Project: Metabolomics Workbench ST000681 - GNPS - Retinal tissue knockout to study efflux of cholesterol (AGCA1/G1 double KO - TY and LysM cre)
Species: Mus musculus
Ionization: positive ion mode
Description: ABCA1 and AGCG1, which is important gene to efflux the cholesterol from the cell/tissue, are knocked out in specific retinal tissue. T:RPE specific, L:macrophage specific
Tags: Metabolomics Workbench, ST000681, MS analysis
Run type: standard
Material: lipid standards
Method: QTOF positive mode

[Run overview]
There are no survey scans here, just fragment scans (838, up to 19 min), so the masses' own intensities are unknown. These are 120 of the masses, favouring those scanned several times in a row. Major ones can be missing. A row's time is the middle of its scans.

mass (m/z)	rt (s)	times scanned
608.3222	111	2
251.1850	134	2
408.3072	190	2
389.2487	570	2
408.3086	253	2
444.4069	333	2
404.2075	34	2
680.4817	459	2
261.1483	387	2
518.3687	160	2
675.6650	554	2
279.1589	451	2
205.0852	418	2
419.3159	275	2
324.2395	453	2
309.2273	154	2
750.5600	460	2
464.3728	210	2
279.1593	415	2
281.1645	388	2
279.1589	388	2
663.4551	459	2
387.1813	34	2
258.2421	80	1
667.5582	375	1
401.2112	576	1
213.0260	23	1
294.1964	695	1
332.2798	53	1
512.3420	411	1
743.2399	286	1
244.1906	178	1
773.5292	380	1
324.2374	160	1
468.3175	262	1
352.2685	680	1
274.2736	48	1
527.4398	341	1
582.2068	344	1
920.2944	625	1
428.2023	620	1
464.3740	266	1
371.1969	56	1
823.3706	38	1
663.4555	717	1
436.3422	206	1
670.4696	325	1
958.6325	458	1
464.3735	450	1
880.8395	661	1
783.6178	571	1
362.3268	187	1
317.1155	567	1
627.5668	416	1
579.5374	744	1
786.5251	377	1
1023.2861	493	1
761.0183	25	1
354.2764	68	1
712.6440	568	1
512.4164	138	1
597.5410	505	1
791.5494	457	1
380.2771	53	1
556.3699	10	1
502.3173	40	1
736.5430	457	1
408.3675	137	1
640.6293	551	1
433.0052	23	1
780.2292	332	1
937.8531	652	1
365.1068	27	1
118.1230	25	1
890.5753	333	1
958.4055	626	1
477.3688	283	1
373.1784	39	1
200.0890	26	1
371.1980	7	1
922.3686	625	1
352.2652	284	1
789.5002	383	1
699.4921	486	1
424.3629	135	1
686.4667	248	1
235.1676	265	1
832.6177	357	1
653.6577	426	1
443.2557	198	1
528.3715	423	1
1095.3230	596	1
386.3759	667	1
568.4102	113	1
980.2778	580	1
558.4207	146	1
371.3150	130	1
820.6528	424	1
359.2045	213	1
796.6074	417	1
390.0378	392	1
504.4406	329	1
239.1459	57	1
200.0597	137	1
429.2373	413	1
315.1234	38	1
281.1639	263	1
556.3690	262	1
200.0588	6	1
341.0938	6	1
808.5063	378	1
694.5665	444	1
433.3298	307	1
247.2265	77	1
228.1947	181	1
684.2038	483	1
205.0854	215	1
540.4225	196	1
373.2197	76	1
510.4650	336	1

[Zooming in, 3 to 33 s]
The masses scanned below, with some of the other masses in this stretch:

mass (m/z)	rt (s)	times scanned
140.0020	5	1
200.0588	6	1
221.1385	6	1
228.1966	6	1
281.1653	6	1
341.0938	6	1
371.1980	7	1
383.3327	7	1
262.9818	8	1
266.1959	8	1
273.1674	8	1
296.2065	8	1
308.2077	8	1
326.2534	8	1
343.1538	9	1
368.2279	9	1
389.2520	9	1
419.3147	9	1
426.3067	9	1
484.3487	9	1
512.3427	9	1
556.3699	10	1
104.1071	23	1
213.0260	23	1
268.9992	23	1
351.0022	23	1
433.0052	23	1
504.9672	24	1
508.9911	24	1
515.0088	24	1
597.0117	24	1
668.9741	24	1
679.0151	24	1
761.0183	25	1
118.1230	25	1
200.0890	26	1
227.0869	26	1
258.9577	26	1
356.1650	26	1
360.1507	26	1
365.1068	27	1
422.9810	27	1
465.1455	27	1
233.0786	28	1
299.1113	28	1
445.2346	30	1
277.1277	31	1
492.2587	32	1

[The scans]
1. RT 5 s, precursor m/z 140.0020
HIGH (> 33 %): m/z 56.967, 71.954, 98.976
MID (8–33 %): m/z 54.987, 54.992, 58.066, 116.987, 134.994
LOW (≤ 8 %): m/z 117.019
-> Likely inorganic or metal-containing ion.

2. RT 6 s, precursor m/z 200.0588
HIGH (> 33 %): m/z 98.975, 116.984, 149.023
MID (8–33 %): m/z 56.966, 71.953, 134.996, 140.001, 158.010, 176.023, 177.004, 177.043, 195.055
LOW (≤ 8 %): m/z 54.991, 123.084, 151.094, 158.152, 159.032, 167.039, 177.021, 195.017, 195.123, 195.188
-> Likely calcium adduct ion: CaC7H14NO3+. This scan alone may not settle the call.

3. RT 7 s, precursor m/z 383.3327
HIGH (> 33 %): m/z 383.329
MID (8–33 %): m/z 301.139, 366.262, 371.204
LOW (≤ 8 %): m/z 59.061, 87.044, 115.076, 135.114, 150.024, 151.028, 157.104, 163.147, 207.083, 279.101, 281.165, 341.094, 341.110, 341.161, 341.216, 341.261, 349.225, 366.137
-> By mass alone: 87.044 C4H7O2+, 59.061 C2H7N2+.

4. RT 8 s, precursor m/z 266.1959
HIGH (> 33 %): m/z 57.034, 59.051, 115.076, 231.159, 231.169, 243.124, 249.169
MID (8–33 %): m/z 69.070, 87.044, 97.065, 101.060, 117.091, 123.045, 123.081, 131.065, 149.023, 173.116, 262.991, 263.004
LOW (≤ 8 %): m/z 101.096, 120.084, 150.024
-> Precursor loses NH3 to 249.169, H2O + NH3 to 231.159. By mass alone: 69.070 C5H9+, 57.034 C3H5O+.

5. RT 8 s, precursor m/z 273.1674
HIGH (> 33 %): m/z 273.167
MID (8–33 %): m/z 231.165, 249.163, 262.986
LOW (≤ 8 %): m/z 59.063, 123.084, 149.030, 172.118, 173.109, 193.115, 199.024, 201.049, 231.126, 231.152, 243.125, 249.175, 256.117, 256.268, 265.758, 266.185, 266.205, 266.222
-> By mass alone: 172.118 C6H14N5O+.

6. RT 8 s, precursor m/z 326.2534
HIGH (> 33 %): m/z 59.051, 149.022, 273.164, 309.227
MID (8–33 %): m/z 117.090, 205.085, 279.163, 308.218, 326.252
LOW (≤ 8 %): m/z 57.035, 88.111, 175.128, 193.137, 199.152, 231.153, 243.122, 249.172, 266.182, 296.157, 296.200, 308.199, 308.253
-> Ion formula probably C15H36NO6+. The call may need more than this one scan.

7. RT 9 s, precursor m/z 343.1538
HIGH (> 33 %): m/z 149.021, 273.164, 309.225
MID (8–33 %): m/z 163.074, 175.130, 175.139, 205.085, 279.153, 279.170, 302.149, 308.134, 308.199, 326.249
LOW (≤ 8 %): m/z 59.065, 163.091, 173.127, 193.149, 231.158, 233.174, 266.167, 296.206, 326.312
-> Ion formula probably C20H23O5+. Much of the strong signal is not assigned to this ion.

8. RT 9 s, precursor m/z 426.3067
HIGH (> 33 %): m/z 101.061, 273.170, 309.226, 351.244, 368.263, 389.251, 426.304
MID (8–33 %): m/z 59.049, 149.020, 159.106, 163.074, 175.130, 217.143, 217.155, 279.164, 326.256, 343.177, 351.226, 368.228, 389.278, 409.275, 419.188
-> By mass alone: 101.061 C5H9O2+, 59.049 C3H7O+.

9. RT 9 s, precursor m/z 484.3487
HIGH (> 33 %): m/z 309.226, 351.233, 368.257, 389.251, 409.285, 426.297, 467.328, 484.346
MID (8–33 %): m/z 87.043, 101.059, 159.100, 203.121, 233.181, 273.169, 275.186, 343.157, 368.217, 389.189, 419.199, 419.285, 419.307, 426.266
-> By mass alone: 87.043 C4H7O2+.

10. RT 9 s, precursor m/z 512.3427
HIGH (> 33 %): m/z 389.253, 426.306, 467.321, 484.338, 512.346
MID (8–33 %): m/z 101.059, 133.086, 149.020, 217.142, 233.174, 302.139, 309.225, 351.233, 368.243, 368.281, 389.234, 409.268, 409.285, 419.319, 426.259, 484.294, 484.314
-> Precursor loses CH3NO to 467.321.

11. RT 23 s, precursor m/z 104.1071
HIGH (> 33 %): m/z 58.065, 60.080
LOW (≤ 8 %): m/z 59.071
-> Precursor loses C2H6O to 58.065. Candidate ion formulas, none certain: C5H14NO+, score 0.56. If C5H14NO+: fragment formulas: 60.080 C3H10N+, 58.065 C3H8N+.

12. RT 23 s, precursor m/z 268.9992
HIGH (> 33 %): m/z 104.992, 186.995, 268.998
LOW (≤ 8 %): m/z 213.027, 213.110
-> Likely salt cluster ion: C6H9O6Na4+. This scan alone may not settle the call.

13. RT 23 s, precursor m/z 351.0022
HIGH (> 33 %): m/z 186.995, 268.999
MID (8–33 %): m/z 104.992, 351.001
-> Likely salt cluster ion: C8H12O8Na5+.

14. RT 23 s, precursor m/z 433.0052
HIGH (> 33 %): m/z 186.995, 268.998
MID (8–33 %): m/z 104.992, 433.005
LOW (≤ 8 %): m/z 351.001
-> Likely salt cluster ion: C10H15O10Na6+.

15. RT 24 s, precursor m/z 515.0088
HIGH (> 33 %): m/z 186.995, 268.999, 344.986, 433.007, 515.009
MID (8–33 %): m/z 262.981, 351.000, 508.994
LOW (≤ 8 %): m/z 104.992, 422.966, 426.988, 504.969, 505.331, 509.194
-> Likely salt cluster ion: C12H18O12Na7+. This scan alone may not settle the call.

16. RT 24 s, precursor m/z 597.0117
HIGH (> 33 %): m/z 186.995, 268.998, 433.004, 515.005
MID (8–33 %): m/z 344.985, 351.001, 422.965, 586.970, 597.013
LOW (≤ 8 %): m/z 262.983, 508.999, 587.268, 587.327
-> Likely salt cluster ion: C14H21O14Na8+.

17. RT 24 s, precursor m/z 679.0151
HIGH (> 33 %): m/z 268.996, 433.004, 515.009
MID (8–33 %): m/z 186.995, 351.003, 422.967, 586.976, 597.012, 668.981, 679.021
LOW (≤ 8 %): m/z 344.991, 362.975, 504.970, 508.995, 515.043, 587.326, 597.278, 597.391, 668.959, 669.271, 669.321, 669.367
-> Likely salt cluster ion: C16H24O16Na9+.

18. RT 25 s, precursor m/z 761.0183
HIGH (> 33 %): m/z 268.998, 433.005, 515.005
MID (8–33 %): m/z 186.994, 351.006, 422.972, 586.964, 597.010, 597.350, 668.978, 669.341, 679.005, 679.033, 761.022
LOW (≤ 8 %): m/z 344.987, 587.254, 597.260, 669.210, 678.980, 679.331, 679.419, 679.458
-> Likely salt cluster ion: C18H27O18Na10+.

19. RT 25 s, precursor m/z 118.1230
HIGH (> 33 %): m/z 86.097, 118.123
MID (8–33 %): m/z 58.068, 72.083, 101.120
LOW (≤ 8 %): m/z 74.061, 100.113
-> Composition C6H16NO+; not identified further.
Ranked candidates for C6H15NO [M+H]+:
- N,N-diethylethanamine oxide, CC[N+]([O-])(CC)CC 0.11
- none of these 0.89
Peak assignments:
- 86.097 C5H12N+ (CH4O lost)
- 100.113 C6H14N+ (H2O lost)
- 118.123 C6H16NO+ (precursor)

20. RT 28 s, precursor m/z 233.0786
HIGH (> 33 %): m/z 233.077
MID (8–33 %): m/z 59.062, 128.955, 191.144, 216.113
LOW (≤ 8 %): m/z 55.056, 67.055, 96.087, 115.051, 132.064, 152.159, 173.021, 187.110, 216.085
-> By mass alone: 67.055 C5H7+.

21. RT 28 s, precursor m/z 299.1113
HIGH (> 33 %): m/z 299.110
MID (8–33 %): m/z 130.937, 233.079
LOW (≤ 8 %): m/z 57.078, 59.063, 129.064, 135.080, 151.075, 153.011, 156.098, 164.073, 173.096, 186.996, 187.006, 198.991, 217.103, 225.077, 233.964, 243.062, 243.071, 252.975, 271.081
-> [M+Na]+ of C12H20O7; best candidate, uncertain: Triethyl citrate, CCOC(=O)CC(O)(CC(=O)OCC)C(=O)OCC.

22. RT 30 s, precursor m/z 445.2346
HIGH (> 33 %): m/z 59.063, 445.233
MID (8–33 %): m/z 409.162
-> Composition C24H33N2O6+; not identified further. This ion alone may not settle the call.

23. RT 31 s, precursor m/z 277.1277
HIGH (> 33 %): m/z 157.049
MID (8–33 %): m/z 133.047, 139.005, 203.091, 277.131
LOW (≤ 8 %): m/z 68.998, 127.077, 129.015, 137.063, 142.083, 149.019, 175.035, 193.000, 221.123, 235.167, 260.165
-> Comes out with scan 21, and together they fit one molecule, C12H20O7, as [M+Na]+ there and [M+H]+ here. Likely Triethyl citrate, CCOC(=O)CC(O)(CC(=O)OCC)C(=O)OCC (C12H20O7, [M+H]+). This scan alone may not settle the call.
Ranked candidates for C12H20O7 [M+H]+:
- Triethyl citrate, CCOC(=O)CC(O)(CC(=O)OCC)C(=O)OCC 0.88
- none of these 0.12
Peak assignments:
- 157.049 C7H9O4+ (C5H12O3 lost)
- 203.091 C9H15O5+ (C3H6O2 lost)

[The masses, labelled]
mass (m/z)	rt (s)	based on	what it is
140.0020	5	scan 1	probably an inorganic or metal-containing ion
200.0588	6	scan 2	probably a calcium adduct ion
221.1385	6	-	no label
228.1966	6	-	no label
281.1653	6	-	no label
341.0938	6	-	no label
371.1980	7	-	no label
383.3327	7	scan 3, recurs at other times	no label (perhaps background, or a peak's tail)
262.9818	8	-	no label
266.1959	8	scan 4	no label
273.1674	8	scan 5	no label
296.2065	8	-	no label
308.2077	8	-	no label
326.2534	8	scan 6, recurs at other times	tentatively C15H36NO6+ (perhaps background, or a peak's tail)
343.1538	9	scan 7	tentatively C20H23O5+ (the spectrum may be mixed)
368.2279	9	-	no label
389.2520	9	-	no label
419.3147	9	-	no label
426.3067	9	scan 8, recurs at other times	no label (perhaps background, or a peak's tail)
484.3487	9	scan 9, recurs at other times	no label (perhaps background, or a peak's tail)
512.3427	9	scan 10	no label
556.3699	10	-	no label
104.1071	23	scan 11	no label
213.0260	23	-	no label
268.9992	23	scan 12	probably a salt cluster ion
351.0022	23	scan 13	probably a salt cluster ion
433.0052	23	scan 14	probably a salt cluster ion
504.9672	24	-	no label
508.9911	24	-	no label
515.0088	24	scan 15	probably a salt cluster ion
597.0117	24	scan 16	probably a salt cluster ion
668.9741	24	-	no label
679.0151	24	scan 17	probably a salt cluster ion
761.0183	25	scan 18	probably a salt cluster ion
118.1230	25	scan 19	C6H16NO+
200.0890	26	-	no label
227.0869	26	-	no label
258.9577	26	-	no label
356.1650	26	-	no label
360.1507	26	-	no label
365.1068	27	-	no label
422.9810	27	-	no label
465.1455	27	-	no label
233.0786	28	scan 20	no label
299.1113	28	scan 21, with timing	probably [M+Na]+ of the molecule that gives 277.1277 (likely Triethyl citrate), usually a lab contaminant
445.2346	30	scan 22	probably C24H33N2O6+
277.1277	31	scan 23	likely Triethyl citrate, C12H20O7 [M+H]+, usually a lab contaminant
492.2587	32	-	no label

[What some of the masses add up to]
- At 31 s, 2 masses probably come from one molecule, likely Triethyl citrate (C12H20O7), usually a lab contaminant: 277.1277 [M+H]+ and 299.1113 [M+Na]+.